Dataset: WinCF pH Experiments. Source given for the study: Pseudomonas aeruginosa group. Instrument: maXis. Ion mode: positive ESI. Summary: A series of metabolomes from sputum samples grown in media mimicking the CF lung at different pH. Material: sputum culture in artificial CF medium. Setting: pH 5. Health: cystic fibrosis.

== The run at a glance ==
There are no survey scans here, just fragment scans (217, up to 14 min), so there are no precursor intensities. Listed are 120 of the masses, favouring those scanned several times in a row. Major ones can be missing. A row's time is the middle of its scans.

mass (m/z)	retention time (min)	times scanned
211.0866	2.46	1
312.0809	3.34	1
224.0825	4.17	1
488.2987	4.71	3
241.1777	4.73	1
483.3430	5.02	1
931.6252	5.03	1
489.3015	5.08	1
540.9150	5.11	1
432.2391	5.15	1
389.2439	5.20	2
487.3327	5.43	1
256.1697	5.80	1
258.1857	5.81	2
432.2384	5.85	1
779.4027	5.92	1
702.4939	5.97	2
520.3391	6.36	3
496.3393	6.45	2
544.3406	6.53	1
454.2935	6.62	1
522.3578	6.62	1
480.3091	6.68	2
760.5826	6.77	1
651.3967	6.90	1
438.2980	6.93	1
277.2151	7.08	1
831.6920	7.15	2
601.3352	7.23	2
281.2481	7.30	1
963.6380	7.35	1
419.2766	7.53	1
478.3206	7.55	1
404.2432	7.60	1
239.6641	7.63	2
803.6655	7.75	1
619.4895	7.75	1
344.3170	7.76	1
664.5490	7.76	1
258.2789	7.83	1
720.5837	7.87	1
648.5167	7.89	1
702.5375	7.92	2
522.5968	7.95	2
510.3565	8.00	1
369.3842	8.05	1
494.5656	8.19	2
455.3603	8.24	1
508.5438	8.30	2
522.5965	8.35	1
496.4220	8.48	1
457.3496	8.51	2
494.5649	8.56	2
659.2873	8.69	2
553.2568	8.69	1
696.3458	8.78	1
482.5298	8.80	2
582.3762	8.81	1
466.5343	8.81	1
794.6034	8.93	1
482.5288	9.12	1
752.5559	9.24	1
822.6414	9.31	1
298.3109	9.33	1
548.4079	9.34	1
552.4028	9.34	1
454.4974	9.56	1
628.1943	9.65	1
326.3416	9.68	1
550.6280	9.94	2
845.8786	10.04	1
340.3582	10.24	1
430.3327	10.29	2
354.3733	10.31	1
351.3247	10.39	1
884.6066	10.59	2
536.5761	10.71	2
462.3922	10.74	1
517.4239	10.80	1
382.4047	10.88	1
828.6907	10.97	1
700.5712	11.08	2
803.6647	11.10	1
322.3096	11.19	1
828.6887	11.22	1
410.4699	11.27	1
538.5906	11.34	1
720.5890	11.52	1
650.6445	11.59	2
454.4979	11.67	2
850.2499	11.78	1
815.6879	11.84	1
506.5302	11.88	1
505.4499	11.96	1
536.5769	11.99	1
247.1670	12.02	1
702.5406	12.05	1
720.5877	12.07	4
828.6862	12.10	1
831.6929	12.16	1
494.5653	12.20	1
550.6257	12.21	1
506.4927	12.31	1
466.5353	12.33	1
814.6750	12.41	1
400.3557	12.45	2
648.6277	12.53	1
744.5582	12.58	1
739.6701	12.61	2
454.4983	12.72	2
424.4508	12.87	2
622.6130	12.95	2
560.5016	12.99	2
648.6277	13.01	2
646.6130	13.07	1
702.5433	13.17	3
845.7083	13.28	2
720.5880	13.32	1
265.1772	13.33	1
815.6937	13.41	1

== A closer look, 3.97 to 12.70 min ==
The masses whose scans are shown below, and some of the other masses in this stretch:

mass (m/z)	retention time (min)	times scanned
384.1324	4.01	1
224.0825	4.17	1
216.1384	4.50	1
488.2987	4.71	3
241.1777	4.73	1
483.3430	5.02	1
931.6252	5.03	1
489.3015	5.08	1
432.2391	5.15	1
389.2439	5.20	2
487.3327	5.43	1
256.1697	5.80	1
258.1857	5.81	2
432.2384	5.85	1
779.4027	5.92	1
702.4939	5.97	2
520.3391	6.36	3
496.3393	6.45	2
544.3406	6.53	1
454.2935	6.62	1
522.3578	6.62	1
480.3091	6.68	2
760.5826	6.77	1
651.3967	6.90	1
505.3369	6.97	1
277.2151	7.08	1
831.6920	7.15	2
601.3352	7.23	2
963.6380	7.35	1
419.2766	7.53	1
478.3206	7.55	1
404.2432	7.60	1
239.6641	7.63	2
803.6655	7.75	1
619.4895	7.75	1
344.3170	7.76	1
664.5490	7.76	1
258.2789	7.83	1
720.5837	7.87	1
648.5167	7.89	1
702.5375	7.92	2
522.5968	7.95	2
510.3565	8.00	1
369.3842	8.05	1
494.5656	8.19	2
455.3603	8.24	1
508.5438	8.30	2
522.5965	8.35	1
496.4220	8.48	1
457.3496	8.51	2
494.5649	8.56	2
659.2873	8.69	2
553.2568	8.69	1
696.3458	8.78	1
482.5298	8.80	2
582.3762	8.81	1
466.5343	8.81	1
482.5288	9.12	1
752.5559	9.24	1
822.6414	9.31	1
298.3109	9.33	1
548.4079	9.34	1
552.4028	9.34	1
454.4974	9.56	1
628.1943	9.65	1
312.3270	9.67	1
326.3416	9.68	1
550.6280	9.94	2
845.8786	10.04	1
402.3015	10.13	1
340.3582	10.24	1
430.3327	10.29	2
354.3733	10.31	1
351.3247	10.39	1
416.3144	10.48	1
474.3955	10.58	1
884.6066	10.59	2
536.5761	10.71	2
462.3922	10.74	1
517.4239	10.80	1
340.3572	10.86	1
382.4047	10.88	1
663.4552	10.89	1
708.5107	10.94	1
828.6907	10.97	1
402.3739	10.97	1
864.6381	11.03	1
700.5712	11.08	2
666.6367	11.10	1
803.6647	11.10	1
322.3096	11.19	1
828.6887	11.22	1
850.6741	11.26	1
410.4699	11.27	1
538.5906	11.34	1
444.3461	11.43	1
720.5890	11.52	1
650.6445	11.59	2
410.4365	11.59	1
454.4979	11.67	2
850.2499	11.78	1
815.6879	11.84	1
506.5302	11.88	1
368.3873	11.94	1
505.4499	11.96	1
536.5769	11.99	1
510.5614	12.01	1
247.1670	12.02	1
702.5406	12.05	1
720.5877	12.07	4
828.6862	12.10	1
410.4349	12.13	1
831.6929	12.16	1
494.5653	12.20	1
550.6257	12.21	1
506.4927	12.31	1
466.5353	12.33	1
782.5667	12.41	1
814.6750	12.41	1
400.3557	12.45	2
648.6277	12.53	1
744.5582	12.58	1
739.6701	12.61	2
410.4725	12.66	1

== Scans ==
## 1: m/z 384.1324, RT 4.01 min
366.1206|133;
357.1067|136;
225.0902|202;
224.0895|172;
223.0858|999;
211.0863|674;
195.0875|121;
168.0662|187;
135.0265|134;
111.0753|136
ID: Neutral losses: H2O to 366.1206. Fragments with one fitting formula: 168.0662 C8H10NO3+.

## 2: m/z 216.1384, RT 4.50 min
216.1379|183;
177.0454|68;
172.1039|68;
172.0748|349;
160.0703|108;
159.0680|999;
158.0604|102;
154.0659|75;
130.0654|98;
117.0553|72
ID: Likely formula C14H17NO ([M+H]+, ion C14H18NO+). This scan alone may not settle the call.
Chance of each structure for C14H17NO [M+H]+:
- 0.16 Pseudane V, CCCCCc1cc(=O)c2ccccc2[nH]1
- 0.05 2-isopentylquinoline-4-one, CC(C)CCc1cc(=O)c2ccccc2[nH]1
- 0.79 not listed
Peaks:
- m/z 130.0654 C9H8N+ loss of C5H10O
- m/z 154.0659 C11H8N+
- m/z 158.0604 C10H8NO+ loss of C4H10
- m/z 159.0680 C10H9NO+•
- m/z 172.0748 C11H10NO+ loss of C3H8
- m/z 216.1379 C14H18NO+ precursor

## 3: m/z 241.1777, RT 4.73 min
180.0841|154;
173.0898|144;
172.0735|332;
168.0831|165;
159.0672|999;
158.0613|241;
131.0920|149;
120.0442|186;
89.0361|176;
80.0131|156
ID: Unknown.

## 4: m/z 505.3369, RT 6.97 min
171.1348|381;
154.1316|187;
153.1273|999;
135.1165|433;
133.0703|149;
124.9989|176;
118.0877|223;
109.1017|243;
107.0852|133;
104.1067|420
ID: Fragments with one fitting formula: 135.1165 C10H15+, 109.1017 C8H13+, 107.0852 C8H11+, 104.1067 C5H14NO+.

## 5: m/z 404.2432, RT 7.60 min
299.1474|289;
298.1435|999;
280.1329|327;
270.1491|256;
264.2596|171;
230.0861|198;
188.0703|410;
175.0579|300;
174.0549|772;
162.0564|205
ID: No annotation.

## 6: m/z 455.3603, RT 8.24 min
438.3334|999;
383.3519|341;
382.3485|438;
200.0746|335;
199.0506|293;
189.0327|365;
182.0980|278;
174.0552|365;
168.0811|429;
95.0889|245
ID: Neutral losses: NH3 to 438.3334. Formula candidates: C29H47N2O2+ 0.51. The first would be C29H46N2O2 as [M+H]+. Assuming C29H47N2O2+: fragment formulas: 438.3334 C29H44NO2+, 382.3485 C27H44N+, 174.0552 C10H8NO2+, 168.0811 C12H10N+.

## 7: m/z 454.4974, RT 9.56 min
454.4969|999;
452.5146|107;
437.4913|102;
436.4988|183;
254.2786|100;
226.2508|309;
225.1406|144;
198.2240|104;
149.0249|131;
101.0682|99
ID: Ion formula probably C30H64NO+. This scan alone may not settle the call.

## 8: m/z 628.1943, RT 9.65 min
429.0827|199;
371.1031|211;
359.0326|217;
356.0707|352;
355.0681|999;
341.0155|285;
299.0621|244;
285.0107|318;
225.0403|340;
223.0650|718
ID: Not annotated.

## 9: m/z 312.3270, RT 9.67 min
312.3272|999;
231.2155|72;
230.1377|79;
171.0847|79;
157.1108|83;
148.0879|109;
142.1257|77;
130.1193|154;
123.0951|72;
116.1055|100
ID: Ion formula probably C20H42NO+. This scan alone may not settle the call.

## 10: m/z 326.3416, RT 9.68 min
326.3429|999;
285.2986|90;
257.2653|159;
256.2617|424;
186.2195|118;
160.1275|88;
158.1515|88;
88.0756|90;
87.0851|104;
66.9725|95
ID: Ion formula probably C21H44NO+.

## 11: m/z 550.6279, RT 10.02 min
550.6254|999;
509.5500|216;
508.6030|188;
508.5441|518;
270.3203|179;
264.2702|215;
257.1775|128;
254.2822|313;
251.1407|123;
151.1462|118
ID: Ion formula probably C38H80N+. Much of the strong signal is not assigned to this ion.

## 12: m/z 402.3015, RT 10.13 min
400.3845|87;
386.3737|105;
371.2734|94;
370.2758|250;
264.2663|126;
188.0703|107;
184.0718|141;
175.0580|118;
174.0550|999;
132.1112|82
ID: Ion formula probably C25H40NO3+.
Peaks:
- m/z 174.0550 C10H8NO2+
- m/z 188.0703 C11H10NO2+
- m/z 370.2758 C24H36NO2+ loss of CH4O

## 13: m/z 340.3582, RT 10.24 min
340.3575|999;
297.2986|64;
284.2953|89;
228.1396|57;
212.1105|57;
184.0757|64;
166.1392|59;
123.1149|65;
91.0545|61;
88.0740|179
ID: Neutral losses: C4H8 to 284.2953. Fragments with one fitting formula: 91.0545 C7H7+.

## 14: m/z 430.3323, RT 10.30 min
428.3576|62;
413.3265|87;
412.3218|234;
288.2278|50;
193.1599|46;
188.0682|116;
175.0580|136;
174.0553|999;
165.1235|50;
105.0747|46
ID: The ion is C27H44NO3+.
Peaks:
- m/z 174.0553 C10H8NO2+
- m/z 412.3218 C27H42NO2+ loss of H2O

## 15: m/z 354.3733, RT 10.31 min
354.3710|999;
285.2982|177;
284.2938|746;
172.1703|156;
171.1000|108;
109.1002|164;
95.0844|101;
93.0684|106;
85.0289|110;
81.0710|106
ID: Likely formula C23H47NO ([M+H]+, ion C23H48NO+).

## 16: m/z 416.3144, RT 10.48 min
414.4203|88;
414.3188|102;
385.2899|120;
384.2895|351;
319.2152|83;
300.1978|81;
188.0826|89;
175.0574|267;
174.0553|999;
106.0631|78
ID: Ion formula probably C26H42NO3+. This scan alone may not settle the call.
Peaks:
- m/z 174.0553 C10H8NO2+
- m/z 384.2895 C25H38NO2+ loss of CH4O

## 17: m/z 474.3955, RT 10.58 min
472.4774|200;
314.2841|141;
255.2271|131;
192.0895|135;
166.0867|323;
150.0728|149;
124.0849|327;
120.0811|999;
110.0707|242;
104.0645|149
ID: Ion formula probably C30H52NO3+.

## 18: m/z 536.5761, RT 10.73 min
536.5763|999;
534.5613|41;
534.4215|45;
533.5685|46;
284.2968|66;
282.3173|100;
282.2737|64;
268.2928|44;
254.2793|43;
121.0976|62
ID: Ion formula probably C36H74NO+. This scan alone may not settle the call.

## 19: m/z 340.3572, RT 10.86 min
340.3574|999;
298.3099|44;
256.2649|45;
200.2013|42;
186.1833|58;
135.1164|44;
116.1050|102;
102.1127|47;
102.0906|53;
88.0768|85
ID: Ion formula probably C22H46NO+.

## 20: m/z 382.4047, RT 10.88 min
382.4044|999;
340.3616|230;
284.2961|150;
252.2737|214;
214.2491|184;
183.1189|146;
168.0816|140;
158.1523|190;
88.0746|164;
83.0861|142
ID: Ion formula probably C25H52NO+. This scan alone may not settle the call. Much of the strong signal is not assigned to this ion.

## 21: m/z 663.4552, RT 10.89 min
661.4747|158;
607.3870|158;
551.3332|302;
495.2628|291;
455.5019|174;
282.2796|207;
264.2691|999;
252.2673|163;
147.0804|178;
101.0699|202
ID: The ion is C42H64O4P+. This scan alone may not settle the call. Much of the strong signal is not assigned to this ion.

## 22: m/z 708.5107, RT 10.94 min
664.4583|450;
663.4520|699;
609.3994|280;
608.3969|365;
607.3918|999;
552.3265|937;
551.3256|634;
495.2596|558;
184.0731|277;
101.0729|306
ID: Neutral losses: C2H7N to 663.4520.

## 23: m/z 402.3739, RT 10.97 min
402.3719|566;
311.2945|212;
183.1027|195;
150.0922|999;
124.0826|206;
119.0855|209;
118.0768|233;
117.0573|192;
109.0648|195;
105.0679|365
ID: Ion formula probably C27H48NO+. Much of the strong signal is not assigned to this ion.

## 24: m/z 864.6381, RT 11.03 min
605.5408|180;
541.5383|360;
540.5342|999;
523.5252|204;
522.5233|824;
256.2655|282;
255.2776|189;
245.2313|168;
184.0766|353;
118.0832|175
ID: Neutral losses: C12H20O10 to 540.5342.

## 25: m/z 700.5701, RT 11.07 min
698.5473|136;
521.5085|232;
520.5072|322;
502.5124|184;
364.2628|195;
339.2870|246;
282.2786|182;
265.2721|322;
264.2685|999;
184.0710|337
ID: hexosylceramide; HexCer 18:1;O2/16:0; C40H77NO8; [M+H]+.
Peaks:
- m/z 264.2685 C18H34N+
- m/z 282.2786 C18H36NO+
- m/z 339.2870 C21H39O3+
- m/z 364.2628 C25H34NO+
- m/z 520.5072 C34H66NO2+ loss of C6H12O6
- m/z 521.5085 C38H65+

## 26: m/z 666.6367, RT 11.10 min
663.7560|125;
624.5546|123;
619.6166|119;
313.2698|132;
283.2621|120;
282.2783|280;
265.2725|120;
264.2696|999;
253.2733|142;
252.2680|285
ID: Probably Cer 42:1;O3, C42H83NO4, as [M+H]+.
Peaks:
- m/z 252.2680 C17H34N+
- m/z 264.2696 C18H34N+
- m/z 282.2783 C18H36NO+
- m/z 283.2621 C18H35O2+

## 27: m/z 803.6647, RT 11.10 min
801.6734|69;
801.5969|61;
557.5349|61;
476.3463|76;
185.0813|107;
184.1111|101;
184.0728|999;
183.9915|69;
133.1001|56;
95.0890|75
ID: Ion formula probably C45H92N2O7P+.
Peaks:
- m/z 133.1001 C10H13+
- m/z 184.0728 C5H15NO4P+
- m/z 184.1111 C13H14N+
- m/z 185.0813 C9H13O4+

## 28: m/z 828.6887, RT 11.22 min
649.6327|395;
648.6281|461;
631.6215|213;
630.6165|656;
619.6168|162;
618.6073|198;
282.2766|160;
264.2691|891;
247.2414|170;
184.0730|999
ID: ether phosphatidylcholine; PC O-40:2; C48H94NO7P; [M+H]+. Sum composition; the individual chains are not resolved.
Peaks:
- m/z 184.0730 C5H15NO4P+
- m/z 247.2414 C18H31+
- m/z 264.2691 C18H34N+
- m/z 619.6168 C45H79+
- m/z 630.6165 C42H80NO2+ loss of C6H15O5P
- m/z 648.6281 C42H82NO3+ loss of C6H13O4P

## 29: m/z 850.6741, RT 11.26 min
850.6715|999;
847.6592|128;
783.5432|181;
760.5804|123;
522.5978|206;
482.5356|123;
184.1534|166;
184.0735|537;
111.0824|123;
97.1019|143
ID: Elutes with scan 28, and together they fit one molecule, C48H94NO7P, as [M+H]+ there and [M+Na]+ here. Going by this scan only: Ion formula probably C50H93NO7P+. This scan alone may not settle the call.

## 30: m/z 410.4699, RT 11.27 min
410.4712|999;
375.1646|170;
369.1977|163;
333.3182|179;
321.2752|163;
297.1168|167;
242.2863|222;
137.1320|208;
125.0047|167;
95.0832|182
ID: Ion formula probably C28H60N+. This scan alone may not settle the call. Much of the strong signal is not assigned to this ion.

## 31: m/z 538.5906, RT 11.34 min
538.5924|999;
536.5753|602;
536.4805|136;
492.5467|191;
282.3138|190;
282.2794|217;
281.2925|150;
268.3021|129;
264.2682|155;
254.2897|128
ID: Ion formula probably C36H76NO+. This scan alone may not settle the call.

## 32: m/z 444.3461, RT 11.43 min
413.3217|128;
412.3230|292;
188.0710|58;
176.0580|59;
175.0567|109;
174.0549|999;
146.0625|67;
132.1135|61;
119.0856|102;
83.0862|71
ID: Ion formula probably C28H46NO3+.
Peaks:
- m/z 83.0862 C6H11+
- m/z 119.0856 C9H11+
- m/z 174.0549 C10H8NO2+
- m/z 188.0710 C11H10NO2+
- m/z 412.3230 C27H42NO2+ loss of CH4O

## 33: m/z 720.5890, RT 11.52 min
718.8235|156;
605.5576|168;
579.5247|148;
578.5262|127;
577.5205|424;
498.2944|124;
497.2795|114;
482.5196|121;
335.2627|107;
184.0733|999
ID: [M+H]+ of PC O-32:0, C40H82NO7P (rule-based lipid annotation).
Peaks:
- m/z 184.0733 C5H15NO4P+
- m/z 577.5205 C37H69O4+

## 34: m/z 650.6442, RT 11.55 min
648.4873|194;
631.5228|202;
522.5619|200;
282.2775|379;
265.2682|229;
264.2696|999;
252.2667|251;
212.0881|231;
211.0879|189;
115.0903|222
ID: Level 3: Cer 18:1;O2/24:0 | C42H83NO3 | [M+H]+. Double-bond positions are not determined.
Peaks:
- m/z 252.2667 C17H34N+
- m/z 264.2696 C18H34N+
- m/z 282.2775 C18H36NO+
- m/z 522.5619 C35H72NO+ loss of C7H12O2

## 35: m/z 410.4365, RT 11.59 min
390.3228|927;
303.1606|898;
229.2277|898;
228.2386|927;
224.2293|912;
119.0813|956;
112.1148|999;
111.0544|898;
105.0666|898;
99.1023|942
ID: Ion formula probably C27H56NO+. This scan alone may not settle the call. Much of the strong signal is not assigned to this ion.

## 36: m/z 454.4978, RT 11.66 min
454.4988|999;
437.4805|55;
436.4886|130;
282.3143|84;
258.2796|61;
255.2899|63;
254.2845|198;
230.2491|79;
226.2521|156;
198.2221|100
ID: Ion formula probably C30H64NO+.

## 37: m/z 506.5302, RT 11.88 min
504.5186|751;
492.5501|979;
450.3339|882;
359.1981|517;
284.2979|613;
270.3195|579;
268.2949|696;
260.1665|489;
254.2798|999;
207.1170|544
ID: Ion formula probably C34H68NO+. Much of the strong signal is not assigned to this ion.

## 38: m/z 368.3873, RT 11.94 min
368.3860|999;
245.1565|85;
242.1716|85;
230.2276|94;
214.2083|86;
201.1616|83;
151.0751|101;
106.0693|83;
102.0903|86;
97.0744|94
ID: Ion formula probably C24H50NO+. This scan alone may not settle the call.

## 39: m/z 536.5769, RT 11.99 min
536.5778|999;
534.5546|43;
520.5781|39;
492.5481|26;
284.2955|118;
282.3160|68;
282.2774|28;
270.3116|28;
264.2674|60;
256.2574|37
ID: Ion formula probably C36H74NO+.

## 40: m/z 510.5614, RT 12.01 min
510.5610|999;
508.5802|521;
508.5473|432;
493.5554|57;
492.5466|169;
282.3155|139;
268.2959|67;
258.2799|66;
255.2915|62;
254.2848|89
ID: Ion formula probably C34H72NO+.

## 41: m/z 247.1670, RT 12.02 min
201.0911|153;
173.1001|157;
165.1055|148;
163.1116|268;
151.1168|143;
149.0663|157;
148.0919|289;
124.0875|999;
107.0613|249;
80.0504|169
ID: Ion formula probably C12H19N6+. This spectrum alone may not be enough to confirm it.

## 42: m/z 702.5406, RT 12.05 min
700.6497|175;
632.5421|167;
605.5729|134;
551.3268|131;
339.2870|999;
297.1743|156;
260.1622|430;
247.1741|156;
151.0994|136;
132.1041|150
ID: A weak lead: PA O-36:3, C39H73O7P, [M+NH4]+.

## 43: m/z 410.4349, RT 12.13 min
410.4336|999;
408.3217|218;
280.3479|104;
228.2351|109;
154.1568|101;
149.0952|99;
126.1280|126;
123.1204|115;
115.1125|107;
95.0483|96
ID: Ion formula probably C27H56NO+. This scan alone may not settle the call.

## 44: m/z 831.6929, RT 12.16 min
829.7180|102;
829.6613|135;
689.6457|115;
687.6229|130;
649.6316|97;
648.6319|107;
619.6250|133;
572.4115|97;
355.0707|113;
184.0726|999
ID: Ion formula probably C47H96N2O7P+.
Peaks:
- m/z 184.0726 C5H15NO4P+
- m/z 649.6316 C46H81O+

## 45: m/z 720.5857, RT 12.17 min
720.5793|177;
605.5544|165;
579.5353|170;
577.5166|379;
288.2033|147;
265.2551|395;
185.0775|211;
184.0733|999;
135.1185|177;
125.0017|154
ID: Ion formula probably C40H83NO7P+. This scan alone may not settle the call.

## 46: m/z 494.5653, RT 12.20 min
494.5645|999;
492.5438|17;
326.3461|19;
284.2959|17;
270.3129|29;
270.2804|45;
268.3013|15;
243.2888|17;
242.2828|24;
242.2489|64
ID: Ion formula probably C34H72N+.

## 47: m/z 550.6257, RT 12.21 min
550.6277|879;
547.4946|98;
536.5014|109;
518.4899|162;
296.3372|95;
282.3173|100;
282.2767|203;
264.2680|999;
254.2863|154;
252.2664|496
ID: Ion formula probably C38H80N+. This scan alone may not settle the call.

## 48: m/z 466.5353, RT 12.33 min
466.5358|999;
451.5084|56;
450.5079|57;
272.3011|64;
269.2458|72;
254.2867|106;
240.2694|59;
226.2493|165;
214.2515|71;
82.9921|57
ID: Ion formula probably C32H68N+.

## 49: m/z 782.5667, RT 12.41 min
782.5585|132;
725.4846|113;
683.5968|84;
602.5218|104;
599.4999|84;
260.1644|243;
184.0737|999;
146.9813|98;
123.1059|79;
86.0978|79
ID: Likely formula C44H80NO8P ([M+H]+, ion C44H81NO8P+).
Peaks:
- m/z 184.0737 C5H15NO4P+
- m/z 260.1644 C16H22NO2+
- m/z 599.4999 C39H67O4+ loss of C5H14NO4P

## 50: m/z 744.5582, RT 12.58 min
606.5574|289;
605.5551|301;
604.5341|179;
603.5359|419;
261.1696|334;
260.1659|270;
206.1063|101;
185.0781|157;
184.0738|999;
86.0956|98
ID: Ion formula probably C41H79NO8P+. This scan alone may not settle the call.
Peaks:
- m/z 86.0956 C5H12N+
- m/z 184.0738 C5H15NO4P+
- m/z 260.1659 C16H22NO2+
- m/z 261.1696 C13H25O5+
- m/z 603.5359 C39H71O4+ loss of C2H8NO4P

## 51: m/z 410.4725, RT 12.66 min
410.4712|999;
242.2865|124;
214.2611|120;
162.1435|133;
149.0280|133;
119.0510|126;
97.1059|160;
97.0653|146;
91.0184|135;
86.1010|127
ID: Ion formula probably C28H60N+. This scan alone may not settle the call. Much of the strong signal is not assigned to this ion.

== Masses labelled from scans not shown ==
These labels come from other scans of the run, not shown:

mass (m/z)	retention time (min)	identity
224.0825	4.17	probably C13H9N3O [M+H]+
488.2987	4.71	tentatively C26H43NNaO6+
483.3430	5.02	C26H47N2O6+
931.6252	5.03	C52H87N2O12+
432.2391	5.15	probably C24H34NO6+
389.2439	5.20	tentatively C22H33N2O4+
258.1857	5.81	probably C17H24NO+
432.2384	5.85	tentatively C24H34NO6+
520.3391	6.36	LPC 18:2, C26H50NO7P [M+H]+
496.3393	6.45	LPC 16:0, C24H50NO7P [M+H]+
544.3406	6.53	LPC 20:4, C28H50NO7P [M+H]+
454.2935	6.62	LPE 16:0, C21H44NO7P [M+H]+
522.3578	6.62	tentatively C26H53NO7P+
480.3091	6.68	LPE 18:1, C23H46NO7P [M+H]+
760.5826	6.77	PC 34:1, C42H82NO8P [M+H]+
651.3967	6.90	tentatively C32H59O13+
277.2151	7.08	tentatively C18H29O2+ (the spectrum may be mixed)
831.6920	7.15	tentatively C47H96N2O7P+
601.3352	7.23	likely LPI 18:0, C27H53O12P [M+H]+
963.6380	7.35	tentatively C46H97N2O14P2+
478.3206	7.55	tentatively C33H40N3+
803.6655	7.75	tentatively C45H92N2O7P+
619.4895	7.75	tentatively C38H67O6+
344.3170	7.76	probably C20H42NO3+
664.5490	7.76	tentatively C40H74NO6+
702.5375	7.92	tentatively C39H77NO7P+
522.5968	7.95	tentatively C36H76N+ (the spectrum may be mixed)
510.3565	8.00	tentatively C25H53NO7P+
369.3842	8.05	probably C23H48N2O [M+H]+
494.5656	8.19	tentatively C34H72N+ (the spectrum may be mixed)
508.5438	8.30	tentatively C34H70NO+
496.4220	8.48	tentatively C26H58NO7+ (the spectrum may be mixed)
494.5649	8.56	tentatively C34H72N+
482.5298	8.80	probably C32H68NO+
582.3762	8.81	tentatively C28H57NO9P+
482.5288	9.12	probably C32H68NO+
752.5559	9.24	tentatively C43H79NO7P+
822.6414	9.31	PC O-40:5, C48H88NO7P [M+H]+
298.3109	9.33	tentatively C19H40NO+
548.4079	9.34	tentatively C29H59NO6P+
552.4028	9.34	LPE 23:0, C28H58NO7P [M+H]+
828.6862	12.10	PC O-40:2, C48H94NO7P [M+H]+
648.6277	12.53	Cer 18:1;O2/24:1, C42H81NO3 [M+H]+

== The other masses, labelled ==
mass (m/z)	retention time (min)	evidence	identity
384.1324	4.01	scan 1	unknown
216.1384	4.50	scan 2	probably C14H17NO [M+H]+
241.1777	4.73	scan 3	unknown
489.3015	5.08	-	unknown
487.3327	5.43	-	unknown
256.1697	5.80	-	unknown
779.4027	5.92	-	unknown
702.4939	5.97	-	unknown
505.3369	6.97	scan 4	unknown
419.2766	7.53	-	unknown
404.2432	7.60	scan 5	unknown
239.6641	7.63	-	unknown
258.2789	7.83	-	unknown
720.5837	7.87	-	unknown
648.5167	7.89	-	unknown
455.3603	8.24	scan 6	unknown
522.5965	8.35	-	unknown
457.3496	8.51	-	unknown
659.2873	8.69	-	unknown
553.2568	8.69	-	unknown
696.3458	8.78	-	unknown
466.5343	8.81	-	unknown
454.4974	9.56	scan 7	tentatively C30H64NO+
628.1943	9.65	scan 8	unknown
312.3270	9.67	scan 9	tentatively C20H42NO+
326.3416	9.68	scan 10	tentatively C21H44NO+
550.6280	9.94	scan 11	tentatively C38H80N+ (the spectrum may be mixed)
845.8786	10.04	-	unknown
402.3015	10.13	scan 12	tentatively C25H40NO3+
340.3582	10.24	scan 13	unknown
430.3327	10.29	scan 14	C27H44NO3+
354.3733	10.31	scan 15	probably C23H47NO [M+H]+
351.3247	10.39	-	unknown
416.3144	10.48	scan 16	tentatively C26H42NO3+
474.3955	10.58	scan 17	tentatively C30H52NO3+
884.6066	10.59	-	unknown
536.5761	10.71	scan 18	tentatively C36H74NO+
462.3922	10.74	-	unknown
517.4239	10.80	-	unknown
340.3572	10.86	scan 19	tentatively C22H46NO+
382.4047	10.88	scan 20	tentatively C25H52NO+ (the spectrum may be mixed)
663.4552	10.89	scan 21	probably C42H64O4P+ (the spectrum may be mixed)
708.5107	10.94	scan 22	unknown
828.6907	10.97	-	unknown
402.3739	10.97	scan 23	tentatively C27H48NO+ (the spectrum may be mixed)
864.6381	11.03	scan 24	unknown
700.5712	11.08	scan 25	HexCer 18:1;O2/16:0, C40H77NO8 [M+H]+
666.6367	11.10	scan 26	likely Cer 42:1;O3, C42H83NO4 [M+H]+
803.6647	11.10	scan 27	tentatively C45H92N2O7P+
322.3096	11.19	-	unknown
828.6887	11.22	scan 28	PC O-40:2, C48H94NO7P [M+H]+
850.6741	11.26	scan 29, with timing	tentatively C50H93NO7P+, though it may just be [M+Na]+ of the molecule that gives 828.6887 (PC O-40:2)
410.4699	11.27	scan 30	tentatively C28H60N+ (the spectrum may be mixed)
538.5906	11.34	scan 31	tentatively C36H76NO+
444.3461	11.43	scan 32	tentatively C28H46NO3+
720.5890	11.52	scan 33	PC O-32:0, C40H82NO7P [M+H]+
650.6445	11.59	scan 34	Cer 18:1;O2/24:0, C42H83NO3 [M+H]+
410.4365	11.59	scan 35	tentatively C27H56NO+ (the spectrum may be mixed)
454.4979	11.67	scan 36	tentatively C30H64NO+
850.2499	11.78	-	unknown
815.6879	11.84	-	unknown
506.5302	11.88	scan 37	tentatively C34H68NO+ (the spectrum may be mixed)
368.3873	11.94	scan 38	tentatively C24H50NO+
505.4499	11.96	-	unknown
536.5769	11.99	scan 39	tentatively C36H74NO+
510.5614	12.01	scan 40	tentatively C34H72NO+
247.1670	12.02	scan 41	tentatively C12H19N6+
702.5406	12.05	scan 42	tentatively PA O-36:3, C39H73O7P [M+NH4]+
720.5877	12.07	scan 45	tentatively C40H83NO7P+
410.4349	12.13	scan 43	tentatively C27H56NO+
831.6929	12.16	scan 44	tentatively C47H96N2O7P+
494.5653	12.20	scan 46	tentatively C34H72N+
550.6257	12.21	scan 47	tentatively C38H80N+
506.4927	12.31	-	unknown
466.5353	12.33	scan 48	tentatively C32H68N+
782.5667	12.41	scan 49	probably C44H80NO8P [M+H]+
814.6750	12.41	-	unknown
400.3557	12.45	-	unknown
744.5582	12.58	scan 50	tentatively C41H79NO8P+
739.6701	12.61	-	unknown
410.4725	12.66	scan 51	tentatively C28H60N+ (the spectrum may be mixed)